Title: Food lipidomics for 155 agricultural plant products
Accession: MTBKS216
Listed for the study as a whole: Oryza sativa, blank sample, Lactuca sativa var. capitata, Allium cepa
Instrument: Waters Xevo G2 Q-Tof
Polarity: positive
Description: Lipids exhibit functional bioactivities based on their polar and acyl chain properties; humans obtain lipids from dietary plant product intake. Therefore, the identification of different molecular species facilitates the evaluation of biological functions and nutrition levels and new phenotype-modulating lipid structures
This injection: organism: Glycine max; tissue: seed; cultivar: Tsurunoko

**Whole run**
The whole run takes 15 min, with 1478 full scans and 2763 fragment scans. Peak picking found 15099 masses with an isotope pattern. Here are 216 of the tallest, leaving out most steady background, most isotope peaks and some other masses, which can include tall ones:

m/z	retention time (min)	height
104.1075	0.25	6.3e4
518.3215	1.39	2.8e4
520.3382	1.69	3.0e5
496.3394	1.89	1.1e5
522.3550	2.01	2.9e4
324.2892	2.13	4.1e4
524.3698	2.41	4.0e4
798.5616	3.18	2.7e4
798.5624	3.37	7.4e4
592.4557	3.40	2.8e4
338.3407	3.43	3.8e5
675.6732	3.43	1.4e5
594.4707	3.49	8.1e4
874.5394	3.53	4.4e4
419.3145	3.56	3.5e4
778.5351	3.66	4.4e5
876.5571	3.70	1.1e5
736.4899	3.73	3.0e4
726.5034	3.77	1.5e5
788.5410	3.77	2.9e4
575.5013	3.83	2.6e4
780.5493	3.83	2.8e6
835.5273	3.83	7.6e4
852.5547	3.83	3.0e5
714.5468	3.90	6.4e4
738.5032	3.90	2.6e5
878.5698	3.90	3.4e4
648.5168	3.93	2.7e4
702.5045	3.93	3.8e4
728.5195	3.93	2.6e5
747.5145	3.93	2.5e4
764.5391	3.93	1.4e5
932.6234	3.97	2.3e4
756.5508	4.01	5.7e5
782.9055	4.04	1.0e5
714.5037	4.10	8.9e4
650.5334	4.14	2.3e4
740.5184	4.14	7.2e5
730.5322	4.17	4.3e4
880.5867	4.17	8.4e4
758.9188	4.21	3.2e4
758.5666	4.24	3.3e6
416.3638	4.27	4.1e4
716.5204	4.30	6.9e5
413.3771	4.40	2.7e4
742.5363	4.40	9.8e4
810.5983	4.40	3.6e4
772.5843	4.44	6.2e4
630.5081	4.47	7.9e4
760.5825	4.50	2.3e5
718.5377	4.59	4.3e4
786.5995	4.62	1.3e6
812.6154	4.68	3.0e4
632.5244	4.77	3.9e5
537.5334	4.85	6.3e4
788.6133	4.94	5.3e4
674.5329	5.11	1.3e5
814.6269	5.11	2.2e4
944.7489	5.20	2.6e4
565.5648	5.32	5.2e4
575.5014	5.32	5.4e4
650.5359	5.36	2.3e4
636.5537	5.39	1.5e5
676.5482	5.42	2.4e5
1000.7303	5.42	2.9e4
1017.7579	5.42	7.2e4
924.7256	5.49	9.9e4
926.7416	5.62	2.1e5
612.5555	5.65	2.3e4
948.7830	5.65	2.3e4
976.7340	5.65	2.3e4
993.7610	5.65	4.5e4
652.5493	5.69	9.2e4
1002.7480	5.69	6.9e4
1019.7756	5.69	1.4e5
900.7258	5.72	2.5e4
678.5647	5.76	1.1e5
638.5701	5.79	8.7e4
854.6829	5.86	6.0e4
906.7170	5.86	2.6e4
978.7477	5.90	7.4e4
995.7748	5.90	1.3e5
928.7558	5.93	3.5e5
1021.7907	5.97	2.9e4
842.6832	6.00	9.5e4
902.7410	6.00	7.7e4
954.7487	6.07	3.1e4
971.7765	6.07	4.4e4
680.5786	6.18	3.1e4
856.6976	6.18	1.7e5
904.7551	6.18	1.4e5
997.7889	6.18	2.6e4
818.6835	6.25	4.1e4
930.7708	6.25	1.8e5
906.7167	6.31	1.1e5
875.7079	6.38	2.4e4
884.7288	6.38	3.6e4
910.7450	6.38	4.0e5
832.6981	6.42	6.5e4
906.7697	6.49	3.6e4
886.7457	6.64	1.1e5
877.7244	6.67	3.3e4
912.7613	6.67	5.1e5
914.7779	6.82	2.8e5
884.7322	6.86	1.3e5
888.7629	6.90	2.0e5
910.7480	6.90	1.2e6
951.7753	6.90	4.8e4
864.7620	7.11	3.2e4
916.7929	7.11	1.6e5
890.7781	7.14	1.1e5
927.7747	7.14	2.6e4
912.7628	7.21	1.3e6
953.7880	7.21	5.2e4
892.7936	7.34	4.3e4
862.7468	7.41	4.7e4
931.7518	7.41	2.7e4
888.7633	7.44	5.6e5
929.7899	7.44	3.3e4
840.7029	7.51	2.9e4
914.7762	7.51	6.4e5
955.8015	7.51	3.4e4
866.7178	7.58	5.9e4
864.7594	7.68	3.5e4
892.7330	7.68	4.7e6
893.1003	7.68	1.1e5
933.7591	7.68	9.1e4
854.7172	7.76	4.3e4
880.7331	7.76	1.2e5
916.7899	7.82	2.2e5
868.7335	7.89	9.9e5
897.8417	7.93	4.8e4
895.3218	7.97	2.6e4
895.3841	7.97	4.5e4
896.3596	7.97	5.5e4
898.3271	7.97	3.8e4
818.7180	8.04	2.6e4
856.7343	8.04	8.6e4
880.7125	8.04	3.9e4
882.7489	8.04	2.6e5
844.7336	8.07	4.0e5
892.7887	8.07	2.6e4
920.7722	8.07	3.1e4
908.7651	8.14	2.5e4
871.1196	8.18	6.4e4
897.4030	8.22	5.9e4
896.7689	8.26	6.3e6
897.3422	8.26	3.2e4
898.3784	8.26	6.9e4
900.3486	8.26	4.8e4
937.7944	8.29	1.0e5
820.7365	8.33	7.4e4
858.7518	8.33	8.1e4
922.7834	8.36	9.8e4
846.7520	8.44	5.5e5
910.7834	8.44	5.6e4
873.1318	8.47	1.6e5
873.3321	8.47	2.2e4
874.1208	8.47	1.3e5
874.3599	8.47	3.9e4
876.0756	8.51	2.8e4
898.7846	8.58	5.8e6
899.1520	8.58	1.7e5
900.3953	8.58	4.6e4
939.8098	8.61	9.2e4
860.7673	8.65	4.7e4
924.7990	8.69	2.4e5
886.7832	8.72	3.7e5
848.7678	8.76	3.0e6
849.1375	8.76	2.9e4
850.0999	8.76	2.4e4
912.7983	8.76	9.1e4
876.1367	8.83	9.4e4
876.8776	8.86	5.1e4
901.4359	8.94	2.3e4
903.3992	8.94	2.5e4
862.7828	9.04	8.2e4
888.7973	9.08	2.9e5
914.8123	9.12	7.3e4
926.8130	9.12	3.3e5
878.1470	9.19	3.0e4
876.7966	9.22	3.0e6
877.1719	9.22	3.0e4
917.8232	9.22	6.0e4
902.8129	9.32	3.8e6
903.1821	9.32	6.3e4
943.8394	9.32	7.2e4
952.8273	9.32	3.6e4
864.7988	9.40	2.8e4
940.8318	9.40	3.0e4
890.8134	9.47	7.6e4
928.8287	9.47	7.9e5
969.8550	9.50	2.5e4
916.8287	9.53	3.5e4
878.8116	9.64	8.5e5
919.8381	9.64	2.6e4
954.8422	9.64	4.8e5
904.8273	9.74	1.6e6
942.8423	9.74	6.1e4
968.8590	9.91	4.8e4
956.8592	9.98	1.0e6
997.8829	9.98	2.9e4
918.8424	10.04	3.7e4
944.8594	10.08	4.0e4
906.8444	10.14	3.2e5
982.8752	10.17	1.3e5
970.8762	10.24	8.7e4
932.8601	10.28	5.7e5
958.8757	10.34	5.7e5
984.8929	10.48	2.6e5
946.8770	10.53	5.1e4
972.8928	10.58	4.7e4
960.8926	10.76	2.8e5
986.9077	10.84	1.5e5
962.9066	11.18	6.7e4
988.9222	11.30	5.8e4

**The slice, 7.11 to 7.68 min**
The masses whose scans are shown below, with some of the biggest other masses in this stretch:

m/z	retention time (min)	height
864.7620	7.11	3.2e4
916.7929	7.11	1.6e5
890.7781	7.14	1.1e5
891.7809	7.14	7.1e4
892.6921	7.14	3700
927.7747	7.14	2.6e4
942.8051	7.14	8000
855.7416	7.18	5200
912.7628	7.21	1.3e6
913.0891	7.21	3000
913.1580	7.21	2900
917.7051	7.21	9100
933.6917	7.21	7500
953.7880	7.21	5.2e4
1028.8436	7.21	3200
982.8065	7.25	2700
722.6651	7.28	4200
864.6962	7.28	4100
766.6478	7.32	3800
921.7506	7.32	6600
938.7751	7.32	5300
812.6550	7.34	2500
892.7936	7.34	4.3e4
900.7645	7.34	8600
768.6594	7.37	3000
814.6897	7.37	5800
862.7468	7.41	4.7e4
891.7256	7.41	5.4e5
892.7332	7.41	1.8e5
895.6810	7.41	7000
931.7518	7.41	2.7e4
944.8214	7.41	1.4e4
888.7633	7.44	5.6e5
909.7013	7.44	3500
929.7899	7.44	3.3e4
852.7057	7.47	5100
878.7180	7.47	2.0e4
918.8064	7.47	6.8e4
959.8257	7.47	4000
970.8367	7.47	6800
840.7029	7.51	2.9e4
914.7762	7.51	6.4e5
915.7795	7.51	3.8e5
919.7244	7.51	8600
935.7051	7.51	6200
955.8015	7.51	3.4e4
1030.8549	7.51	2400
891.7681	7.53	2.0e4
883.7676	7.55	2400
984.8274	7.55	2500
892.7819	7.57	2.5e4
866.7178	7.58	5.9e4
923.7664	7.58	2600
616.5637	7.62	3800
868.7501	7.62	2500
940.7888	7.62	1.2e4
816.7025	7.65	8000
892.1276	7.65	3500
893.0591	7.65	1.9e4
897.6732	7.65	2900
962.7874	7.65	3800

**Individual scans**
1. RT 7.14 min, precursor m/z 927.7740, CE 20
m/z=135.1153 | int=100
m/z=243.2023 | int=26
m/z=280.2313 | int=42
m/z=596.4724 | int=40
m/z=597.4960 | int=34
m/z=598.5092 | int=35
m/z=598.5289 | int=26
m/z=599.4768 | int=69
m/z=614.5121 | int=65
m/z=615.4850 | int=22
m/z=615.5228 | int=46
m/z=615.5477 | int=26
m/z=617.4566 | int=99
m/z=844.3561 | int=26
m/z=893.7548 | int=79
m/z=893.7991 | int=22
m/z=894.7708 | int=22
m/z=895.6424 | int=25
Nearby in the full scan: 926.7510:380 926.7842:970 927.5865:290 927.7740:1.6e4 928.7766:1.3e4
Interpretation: The ion is C57H103N2O7+. Another ion of the same compound would help confirm this. Estimated probability 0.97.
Annotated peaks:
- 596.4724 = C34H64N2O6+•
- 598.5092 = C38H66N2O3+•
- 599.4768 = C37H63N2O4+
- 614.5121 = C39H68NO4+
- 615.4850 = C38H65NO5+•
- 615.5477 = C39H71N2O3+
- 617.4566 = C36H61N2O6+

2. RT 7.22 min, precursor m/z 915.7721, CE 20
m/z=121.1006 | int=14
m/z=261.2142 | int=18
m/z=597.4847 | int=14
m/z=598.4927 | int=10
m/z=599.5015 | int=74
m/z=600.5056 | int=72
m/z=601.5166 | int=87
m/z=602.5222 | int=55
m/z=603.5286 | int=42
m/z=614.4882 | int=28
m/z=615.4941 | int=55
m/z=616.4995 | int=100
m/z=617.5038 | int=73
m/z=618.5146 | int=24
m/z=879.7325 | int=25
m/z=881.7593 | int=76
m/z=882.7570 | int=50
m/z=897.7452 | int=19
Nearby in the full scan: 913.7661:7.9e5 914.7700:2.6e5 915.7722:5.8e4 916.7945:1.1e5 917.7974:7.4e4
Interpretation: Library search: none. Formula: undetermined.

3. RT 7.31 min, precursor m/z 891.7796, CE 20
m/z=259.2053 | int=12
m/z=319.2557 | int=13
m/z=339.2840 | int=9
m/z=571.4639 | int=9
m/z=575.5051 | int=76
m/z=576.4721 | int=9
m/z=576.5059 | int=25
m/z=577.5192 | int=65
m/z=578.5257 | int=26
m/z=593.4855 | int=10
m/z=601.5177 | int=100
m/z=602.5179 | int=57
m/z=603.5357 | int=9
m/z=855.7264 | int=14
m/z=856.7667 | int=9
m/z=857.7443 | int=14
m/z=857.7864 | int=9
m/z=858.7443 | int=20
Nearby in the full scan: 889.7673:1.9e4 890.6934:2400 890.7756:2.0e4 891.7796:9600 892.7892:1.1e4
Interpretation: The ion is C55H104NO7+. Estimated probability 0.93. Class: Glycerolipids. The selected precursor is its M+1 isotope peak.

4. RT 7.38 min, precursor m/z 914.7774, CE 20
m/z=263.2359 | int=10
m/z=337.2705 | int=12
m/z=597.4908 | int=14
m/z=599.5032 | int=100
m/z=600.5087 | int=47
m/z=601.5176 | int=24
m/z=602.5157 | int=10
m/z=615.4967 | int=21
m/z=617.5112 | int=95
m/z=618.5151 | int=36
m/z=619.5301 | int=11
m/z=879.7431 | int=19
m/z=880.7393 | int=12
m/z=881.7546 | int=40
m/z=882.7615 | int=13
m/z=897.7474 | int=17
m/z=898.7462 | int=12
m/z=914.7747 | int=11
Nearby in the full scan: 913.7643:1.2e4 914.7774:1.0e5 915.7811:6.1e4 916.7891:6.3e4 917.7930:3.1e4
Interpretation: Best ion formula, uncertain: C57H104NO7+.
Annotated peaks:
- 263.2359 = C18H31O+
- 597.4908 = C39H65O4+
- 599.5032 = C39H67O4+
- 601.5176 = C39H69O4+
- 615.4967 = C39H67O5+
- 617.5112 = C39H69O5+
- 619.5301 = C39H71O5+
- 879.7431 = C57H99O6+ loss of H2O + NH3
- 880.7393 = C56H98NO6+
- 898.7462 = C56H100NO7+ loss of CH4
- 914.7747 = C57H104NO7+ (precursor)

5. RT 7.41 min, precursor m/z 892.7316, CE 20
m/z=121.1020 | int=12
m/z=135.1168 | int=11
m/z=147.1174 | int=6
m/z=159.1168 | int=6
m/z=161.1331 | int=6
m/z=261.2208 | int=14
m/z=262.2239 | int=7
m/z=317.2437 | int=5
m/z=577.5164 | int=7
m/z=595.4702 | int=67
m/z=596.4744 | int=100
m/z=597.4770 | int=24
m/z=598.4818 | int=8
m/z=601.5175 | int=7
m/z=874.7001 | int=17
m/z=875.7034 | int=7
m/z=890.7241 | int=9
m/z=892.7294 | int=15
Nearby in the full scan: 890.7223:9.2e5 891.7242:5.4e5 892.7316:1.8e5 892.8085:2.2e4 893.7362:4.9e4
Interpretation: The ion is C57H98NO6+. A better scan would help confirm this.

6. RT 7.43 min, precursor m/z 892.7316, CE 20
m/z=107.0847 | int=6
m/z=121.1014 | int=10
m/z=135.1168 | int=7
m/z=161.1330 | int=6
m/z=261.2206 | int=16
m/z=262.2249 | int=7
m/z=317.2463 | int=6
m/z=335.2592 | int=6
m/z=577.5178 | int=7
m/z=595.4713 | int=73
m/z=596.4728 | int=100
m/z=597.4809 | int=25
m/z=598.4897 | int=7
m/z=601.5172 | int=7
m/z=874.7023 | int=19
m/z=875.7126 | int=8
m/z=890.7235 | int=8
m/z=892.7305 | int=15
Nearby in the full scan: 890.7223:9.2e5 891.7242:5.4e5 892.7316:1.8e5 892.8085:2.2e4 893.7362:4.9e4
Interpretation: The ion is C57H98NO6+. A better scan would help confirm this.

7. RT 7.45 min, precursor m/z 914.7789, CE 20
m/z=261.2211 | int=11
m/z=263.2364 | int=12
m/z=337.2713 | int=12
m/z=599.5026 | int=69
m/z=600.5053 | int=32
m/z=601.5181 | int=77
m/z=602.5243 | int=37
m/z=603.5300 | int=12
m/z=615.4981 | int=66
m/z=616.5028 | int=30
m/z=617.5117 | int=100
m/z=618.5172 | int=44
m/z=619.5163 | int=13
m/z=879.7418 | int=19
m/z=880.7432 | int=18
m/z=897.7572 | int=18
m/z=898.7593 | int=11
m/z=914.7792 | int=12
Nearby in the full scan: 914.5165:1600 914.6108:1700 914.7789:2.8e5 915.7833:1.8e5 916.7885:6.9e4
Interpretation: Best ion formula, uncertain: C57H104NO7+.
Annotated peaks:
- 261.2211 = C18H29O+
- 263.2364 = C18H31O+
- 337.2713 = C21H37O3+
- 599.5026 = C39H67O4+
- 601.5181 = C39H69O4+
- 615.4981 = C39H67O5+
- 617.5117 = C39H69O5+
- 879.7418 = C57H99O6+ loss of H2O + NH3
- 880.7432 = C56H98NO6+
- 897.7572 = C57H101O7+ loss of NH3
- 898.7593 = C57H102O7+•
- 914.7792 = C57H104NO7+ (precursor)

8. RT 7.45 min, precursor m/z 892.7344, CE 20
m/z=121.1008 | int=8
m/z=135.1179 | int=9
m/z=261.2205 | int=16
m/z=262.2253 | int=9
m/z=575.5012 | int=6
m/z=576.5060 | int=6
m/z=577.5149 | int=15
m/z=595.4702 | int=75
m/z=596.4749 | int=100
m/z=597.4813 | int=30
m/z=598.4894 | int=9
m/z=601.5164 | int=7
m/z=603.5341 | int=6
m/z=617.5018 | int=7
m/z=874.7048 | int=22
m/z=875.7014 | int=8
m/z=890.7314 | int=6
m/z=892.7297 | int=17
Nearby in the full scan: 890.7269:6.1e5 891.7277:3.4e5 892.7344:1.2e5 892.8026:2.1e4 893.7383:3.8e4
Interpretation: The ion is C57H98NO6+. A better scan would help confirm this.

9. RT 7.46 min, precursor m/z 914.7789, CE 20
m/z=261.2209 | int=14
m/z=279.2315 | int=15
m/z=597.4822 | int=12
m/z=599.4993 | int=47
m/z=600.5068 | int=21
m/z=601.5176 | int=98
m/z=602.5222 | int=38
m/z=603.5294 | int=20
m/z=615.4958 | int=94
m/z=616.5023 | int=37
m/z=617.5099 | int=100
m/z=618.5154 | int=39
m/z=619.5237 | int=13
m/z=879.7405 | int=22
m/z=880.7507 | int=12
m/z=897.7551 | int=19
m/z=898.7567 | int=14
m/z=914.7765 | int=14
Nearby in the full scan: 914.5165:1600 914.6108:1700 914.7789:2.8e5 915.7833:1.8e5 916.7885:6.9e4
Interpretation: Best ion formula, uncertain: C57H104NO7+.
Annotated peaks:
- 261.2209 = C18H29O+
- 279.2315 = C18H31O2+
- 599.4993 = C39H67O4+
- 600.5068 = C39H68O4+•
- 601.5176 = C39H69O4+
- 615.4958 = C39H67O5+
- 616.5023 = C39H68O5+•
- 617.5099 = C39H69O5+
- 879.7405 = C57H99O6+ loss of H2O + NH3
- 880.7507 = C57H100O6+•
- 897.7551 = C57H101O7+ loss of NH3
- 898.7567 = C57H102O7+•
- 914.7765 = C57H104NO7+ (precursor)

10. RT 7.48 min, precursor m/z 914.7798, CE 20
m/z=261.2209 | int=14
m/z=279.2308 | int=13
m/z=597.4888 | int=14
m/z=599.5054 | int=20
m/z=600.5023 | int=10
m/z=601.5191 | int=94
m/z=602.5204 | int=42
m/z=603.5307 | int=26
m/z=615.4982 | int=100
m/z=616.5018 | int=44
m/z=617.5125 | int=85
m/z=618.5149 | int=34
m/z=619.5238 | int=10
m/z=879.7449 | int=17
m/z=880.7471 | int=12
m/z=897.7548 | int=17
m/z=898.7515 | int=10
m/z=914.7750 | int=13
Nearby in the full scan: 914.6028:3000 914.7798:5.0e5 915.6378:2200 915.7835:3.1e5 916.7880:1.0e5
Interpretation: Best ion formula, uncertain: C57H104NO7+.
Annotated peaks:
- 261.2209 = C18H29O+
- 279.2308 = C18H31O2+
- 597.4888 = C39H65O4+
- 599.5054 = C39H67O4+
- 600.5023 = C38H66NO4+
- 601.5191 = C39H69O4+
- 603.5307 = C39H71O4+
- 615.4982 = C39H67O5+
- 617.5125 = C39H69O5+
- 879.7449 = C57H99O6+ loss of H2O + NH3
- 880.7471 = C57H100O6+•
- 897.7548 = C57H101O7+ loss of NH3
- 898.7515 = C56H100NO7+ loss of CH4
- 914.7750 = C57H104NO7+ (precursor)

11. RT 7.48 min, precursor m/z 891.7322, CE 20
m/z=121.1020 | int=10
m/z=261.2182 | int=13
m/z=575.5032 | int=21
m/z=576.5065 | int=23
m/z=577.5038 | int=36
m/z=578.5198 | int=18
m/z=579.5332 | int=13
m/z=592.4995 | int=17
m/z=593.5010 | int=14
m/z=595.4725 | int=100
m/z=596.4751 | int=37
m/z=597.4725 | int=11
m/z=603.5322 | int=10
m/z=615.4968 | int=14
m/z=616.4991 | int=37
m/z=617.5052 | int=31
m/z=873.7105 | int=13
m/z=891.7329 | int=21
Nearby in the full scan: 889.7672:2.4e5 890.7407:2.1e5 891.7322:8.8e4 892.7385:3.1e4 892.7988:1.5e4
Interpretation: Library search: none. Formula: undetermined. Low-mass fragments fit 121.1020 C9H13+.

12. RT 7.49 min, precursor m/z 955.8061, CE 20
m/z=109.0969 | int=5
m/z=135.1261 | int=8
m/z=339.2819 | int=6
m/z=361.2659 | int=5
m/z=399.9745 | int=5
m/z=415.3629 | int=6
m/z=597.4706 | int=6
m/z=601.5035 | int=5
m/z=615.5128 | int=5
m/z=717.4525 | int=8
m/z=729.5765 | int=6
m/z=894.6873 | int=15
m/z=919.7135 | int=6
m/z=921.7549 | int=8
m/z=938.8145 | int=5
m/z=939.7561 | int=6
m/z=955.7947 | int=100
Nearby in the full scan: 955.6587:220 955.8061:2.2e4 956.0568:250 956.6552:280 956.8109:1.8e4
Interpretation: The ion is C59H107N2O7+. Another ion of the same compound would help confirm this.

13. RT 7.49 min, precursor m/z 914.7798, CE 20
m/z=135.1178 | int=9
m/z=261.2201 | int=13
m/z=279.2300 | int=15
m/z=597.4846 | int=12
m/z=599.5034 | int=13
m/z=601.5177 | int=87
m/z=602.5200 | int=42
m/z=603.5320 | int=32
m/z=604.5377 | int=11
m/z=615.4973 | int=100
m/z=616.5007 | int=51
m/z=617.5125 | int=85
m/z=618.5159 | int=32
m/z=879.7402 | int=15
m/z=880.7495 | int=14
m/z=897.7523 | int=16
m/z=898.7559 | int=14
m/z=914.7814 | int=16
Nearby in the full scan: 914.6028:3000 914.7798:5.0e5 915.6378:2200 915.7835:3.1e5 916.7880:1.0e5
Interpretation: Best ion formula, uncertain: C57H104NO7+.
Annotated peaks:
- 135.1178 = C10H15+
- 261.2201 = C18H29O+
- 279.2300 = C18H31O2+
- 597.4846 = C39H65O4+
- 599.5034 = C39H67O4+
- 601.5177 = C39H69O4+
- 603.5320 = C39H71O4+
- 615.4973 = C39H67O5+
- 617.5125 = C39H69O5+
- 879.7402 = C57H99O6+ loss of H2O + NH3
- 880.7495 = C57H100O6+•
- 897.7523 = C57H101O7+ loss of NH3
- 898.7559 = C56H100NO7+ loss of CH4
- 914.7814 = C57H104NO7+ (precursor)

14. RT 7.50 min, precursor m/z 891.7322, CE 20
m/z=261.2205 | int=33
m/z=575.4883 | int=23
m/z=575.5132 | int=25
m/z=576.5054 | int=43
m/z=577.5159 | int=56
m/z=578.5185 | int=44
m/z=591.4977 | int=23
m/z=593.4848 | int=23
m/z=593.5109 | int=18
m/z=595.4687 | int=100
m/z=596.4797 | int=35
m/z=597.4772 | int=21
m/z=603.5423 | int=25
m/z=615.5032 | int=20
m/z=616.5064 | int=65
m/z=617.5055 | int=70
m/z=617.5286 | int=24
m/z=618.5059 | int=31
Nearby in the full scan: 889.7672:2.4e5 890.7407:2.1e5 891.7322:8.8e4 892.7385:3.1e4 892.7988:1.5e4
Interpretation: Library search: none. Formula: undetermined.

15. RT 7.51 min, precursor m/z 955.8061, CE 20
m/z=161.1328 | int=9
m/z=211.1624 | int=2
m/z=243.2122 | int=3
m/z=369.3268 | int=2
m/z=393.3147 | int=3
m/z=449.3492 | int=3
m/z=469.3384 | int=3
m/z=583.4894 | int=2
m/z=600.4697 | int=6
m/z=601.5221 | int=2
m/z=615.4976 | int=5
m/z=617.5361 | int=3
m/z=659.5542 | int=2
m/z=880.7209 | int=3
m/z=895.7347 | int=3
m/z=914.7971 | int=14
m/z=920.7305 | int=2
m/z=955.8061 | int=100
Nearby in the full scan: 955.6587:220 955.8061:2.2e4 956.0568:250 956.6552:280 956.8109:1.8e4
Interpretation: Best ion formula, uncertain: C59H107N2O7+. Another ion of the same compound would help confirm this. Estimated probability 0.85.
Annotated peaks:
- 161.1328 = C12H17+
- 243.2122 = C18H27+
- 369.3268 = C25H41N2+
- 393.3147 = C28H41O+
- 449.3492 = C24H49O7+
- 469.3384 = C26H47NO6+•
- 583.4894 = C35H67O6+
- 601.5221 = C39H69O4+
- 617.5361 = C36H73O7+
- 659.5542 = C37H75N2O7+
- 895.7347 = C57H99O7+ loss of C2H8N2
- 914.7971 = C58H106O7+•
- 955.8061 = C59H107N2O7+ (precursor)

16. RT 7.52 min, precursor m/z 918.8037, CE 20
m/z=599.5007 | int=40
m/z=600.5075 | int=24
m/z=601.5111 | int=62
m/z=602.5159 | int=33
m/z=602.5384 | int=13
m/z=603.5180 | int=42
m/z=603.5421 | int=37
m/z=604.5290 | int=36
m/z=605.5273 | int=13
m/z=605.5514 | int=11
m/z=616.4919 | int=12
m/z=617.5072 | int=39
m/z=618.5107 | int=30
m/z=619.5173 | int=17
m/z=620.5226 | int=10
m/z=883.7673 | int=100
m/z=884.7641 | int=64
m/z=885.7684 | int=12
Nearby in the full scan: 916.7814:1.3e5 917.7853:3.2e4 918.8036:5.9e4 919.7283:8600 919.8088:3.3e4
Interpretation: The ion is C57H108NO7+. Estimated probability 0.98.
Annotated peaks:
- 600.5075 = C39H68O4+•
- 601.5111 = C38H67NO4+•
- 602.5159 = C38H68NO4+
- 602.5384 = C35H72NO6+
- 603.5180 = C35H71O7+
- 604.5290 = C38H70NO4+
- 605.5514 = C39H73O4+
- 618.5107 = C38H68NO5+
- 619.5173 = C38H69NO5+•
- 620.5226 = C38H70NO5+
- 884.7641 = C56H102NO6+

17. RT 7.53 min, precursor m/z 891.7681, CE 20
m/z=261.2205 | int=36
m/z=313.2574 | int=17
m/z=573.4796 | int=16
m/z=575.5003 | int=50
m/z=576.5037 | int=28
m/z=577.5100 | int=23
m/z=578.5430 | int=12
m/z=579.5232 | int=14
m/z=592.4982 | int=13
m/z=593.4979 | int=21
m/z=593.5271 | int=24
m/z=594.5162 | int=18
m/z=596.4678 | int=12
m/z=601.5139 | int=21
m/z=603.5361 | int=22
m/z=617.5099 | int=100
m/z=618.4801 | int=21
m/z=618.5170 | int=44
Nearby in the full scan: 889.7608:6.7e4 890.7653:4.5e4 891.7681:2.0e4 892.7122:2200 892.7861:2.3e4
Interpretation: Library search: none. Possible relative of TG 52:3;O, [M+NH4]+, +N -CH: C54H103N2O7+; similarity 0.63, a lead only. Formula: undetermined.

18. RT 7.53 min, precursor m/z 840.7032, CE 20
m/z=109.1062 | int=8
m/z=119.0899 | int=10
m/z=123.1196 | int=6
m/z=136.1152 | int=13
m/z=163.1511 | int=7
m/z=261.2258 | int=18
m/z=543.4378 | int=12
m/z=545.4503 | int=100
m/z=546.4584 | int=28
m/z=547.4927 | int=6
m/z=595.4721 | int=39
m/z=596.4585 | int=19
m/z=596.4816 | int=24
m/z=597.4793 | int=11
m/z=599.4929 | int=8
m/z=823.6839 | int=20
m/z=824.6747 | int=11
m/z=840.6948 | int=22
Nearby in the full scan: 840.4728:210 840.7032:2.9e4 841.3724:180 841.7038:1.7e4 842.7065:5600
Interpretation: The ion is C53H94NO6+. A better scan would help confirm this. Much of the strong signal is not assigned to this ion.

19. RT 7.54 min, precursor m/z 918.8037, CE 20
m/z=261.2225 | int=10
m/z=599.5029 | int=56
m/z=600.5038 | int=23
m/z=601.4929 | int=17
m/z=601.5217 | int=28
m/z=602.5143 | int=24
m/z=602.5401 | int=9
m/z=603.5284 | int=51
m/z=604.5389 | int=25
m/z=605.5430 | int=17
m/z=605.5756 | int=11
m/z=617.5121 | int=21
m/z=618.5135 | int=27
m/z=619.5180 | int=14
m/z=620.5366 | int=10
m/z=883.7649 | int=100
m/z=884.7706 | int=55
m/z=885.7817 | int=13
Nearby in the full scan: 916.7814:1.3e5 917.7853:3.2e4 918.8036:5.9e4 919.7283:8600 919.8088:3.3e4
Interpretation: The ion is C57H108NO7+. Estimated probability 0.98.
Annotated peaks:
- 261.2225 = C18H29O+
- 601.5217 = C39H69O4+
- 602.5143 = C38H68NO4+
- 602.5401 = C35H72NO6+
- 604.5389 = C39H72O4+•
- 617.5121 = C39H69O5+
- 618.5135 = C38H68NO5+
- 619.5180 = C38H69NO5+•
- 620.5366 = C39H72O5+•
- 884.7706 = C56H102NO6+
- 885.7817 = C56H103NO6+•

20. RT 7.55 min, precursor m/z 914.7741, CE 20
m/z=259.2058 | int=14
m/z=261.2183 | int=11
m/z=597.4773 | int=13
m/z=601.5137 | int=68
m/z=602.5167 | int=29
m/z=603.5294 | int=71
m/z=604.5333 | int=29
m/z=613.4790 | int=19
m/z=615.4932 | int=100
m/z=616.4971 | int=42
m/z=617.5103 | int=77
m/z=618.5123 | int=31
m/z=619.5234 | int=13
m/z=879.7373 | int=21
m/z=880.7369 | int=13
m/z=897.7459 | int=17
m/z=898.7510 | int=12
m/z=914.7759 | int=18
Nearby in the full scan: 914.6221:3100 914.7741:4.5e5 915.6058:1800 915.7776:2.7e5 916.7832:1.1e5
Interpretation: The ion is C57H104NO7+. Estimated probability 1.00.
Annotated peaks:
- 259.2058 = C18H27O+
- 597.4773 = C38H63NO4+•
- 613.4790 = C39H65O5+
- 617.5103 = C39H69O5+
- 879.7373 = C57H99O6+ loss of H2O + NH3
- 880.7369 = C56H98NO6+
- 898.7510 = C56H100NO7+ loss of CH4
- 914.7759 = C57H104NO7+ (precursor)

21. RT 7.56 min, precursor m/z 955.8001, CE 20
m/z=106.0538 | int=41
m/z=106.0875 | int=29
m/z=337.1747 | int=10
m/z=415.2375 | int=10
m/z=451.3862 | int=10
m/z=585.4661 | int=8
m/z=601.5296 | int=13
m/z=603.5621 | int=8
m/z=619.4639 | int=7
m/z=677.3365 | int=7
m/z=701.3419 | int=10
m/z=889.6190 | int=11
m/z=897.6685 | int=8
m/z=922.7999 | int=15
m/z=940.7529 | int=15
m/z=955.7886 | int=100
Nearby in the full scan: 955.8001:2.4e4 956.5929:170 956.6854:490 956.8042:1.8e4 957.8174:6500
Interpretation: Best ion formula, uncertain: C59H107N2O7+. Another ion of the same compound would help confirm this.

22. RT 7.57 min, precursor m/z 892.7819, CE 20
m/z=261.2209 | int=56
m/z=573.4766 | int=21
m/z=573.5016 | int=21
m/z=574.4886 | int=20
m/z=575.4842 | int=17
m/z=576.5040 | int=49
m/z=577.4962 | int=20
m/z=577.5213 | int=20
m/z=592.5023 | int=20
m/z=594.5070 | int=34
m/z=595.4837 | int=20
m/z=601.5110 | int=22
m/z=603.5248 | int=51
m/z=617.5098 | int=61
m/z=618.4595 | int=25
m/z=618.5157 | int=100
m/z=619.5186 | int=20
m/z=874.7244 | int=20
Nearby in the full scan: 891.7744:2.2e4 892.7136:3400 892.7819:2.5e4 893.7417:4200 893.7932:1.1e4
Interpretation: The ion is C55H104NO7+. The selected precursor is its M+2 isotope peak. Estimated probability 0.90.

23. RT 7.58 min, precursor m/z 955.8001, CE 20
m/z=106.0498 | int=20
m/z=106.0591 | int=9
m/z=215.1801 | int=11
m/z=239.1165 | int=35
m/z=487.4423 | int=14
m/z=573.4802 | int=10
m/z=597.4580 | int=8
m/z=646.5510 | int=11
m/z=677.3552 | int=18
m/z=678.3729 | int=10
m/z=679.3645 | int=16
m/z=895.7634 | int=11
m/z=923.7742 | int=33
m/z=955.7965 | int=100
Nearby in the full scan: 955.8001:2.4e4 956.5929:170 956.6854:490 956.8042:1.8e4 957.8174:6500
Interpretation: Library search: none. Formula: undetermined. Losses from the precursor: CH4O to 923.7742. Low-mass fragments fit 106.0498 C3H8NO3+.

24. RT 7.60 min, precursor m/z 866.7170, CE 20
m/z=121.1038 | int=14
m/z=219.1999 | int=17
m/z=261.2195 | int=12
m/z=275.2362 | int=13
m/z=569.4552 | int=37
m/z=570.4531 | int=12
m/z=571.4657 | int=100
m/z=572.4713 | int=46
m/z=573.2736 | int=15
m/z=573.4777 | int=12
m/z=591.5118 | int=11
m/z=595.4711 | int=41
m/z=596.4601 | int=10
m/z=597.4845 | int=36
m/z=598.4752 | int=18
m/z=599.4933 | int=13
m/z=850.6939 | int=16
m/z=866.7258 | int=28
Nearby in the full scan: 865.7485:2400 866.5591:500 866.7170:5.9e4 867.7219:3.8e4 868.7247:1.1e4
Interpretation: The ion is C55H96NO6+. Estimated probability 0.93. Class: Glycerolipids.
Annotated peaks:
- 261.2195 = C18H29O+
- 275.2362 = C19H31O+
- 569.4552 = C37H61O4+
- 570.4531 = C36H60NO4+
- 573.4777 = C36H63NO4+•
- 591.5118 = C41H67O2+
- 595.4711 = C39H63O4+
- 597.4845 = C39H65O4+
- 599.4933 = C38H65NO4+•
- 850.6939 = C54H92NO6+ loss of CH4
- 866.7258 = C55H96NO6+ (precursor)

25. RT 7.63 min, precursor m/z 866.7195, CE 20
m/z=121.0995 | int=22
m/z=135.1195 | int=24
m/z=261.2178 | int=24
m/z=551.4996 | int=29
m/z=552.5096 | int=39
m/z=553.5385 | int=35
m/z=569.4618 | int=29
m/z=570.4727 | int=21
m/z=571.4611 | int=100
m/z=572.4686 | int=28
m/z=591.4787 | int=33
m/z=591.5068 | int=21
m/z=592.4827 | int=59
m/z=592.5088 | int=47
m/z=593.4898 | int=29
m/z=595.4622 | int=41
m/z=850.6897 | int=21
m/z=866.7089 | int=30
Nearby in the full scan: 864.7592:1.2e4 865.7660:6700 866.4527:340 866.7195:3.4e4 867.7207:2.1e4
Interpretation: Best ion formula, uncertain: C55H96NO6+. Estimated probability 0.81.
Annotated peaks:
- 551.4996 = C35H67O4+
- 553.5385 = C39H69O+
- 570.4727 = C33H64NO6+
- 571.4611 = C36H61NO4+•
- 572.4686 = C36H62NO4+
- 591.4787 = C40H63O3+
- 592.4827 = C40H64O3+•
- 592.5088 = C40H66NO2+
- 593.4898 = C40H65O3+
- 595.4622 = C38H61NO4+•
- 850.6897 = C54H92NO6+ loss of CH4

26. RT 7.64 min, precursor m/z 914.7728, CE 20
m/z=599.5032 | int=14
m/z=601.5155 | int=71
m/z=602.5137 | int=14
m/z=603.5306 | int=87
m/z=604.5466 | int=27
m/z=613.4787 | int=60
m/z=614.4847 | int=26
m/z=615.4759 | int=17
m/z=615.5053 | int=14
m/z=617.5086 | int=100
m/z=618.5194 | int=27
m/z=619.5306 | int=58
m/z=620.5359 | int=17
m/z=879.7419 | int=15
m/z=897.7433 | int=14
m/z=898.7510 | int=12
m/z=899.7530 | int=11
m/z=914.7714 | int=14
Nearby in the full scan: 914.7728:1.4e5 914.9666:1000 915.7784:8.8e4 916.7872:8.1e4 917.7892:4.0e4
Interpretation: The ion is C57H104NO7+. Estimated probability 0.99. Class: Glycerolipids.
Annotated peaks:
- 599.5032 = C39H67O4+
- 601.5155 = C39H69O4+
- 602.5137 = C38H68NO4+
- 603.5306 = C39H71O4+
- 604.5466 = C35H74NO6+
- 613.4787 = C39H65O5+
- 618.5194 = C39H70O5+•
- 619.5306 = C39H71O5+
- 879.7419 = C57H99O6+ loss of H2O + NH3
- 898.7510 = C56H100NO7+ loss of CH4
- 899.7530 = C56H101NO7+•
- 914.7714 = C57H104NO7+ (precursor)

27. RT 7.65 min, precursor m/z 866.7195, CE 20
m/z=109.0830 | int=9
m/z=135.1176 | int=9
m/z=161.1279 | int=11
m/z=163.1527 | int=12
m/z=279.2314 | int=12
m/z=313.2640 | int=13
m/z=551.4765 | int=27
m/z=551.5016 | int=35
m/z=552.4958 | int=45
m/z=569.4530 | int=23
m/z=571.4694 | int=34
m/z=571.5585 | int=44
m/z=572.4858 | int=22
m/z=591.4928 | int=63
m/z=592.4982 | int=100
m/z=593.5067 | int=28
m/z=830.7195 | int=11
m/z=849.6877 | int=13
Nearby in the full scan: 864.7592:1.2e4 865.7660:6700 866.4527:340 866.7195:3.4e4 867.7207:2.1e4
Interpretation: Best ion formula, uncertain: C55H96NO6+. A better scan would help confirm this.

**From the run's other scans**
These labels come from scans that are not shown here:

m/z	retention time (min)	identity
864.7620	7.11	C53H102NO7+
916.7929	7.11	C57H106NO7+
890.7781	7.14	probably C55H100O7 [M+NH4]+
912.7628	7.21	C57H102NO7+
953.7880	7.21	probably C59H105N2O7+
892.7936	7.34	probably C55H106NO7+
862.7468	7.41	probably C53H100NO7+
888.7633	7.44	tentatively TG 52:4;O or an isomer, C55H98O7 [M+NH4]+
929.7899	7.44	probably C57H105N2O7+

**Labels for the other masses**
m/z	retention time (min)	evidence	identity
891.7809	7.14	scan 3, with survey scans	probably an isotope peak of 890.7781
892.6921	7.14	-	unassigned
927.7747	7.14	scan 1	probably C57H103N2O7+
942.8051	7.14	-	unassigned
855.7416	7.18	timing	probably [M+H-H2O]+ of the molecule that gives 890.7781 (C55H100O7)
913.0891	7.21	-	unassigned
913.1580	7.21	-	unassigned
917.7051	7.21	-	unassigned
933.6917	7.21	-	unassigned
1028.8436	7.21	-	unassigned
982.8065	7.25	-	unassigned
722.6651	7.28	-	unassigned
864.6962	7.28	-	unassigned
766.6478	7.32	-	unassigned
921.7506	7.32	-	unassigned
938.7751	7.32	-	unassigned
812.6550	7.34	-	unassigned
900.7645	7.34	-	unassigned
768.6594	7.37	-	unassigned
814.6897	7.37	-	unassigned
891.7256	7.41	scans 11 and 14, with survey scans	probably an isotope peak of 890.7251
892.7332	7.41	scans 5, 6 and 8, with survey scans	probably an isotope peak of 890.7251, and not the ion that its scan alone suggests
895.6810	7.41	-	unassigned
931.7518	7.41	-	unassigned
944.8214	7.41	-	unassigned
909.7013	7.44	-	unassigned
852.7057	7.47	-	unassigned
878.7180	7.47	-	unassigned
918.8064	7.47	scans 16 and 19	C57H108NO7+
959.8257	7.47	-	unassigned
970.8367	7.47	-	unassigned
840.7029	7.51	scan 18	probably C53H94NO6+ (the spectrum may be mixed)
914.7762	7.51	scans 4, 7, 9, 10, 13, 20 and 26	tentatively C57H104NO7+, which with 919.7244 and 935.7051 fits [M+NH4]+ of C57H100O7
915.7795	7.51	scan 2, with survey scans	probably an isotope peak of 914.7762
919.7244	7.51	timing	probably [M+Na]+ of the molecule that gives 914.7762 (tentatively C57H100O7)
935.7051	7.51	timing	probably [M+K]+ of the molecule that gives 914.7762 (tentatively C57H100O7)
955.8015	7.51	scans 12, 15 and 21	probably C59H107N2O7+
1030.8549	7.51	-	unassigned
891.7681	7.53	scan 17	unassigned
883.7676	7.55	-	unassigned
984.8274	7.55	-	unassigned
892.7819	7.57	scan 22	perhaps an isotope peak of C55H104NO7+
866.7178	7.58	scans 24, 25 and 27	C55H96NO6+
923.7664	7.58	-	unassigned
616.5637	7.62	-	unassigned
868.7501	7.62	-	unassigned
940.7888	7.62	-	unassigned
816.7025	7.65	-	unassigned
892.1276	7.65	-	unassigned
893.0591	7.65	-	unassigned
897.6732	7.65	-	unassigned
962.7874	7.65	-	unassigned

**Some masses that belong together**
- At 7.14 min, 2 masses probably come from one molecule, C55H100O7: 890.7781 [M+NH4]+ and 855.7416 [M+H-H2O]+.
- At 7.51 min, 3 masses probably come from one molecule, C57H100O7: 914.7762 [M+NH4]+, 919.7244 [M+Na]+ and 935.7051 [M+K]+.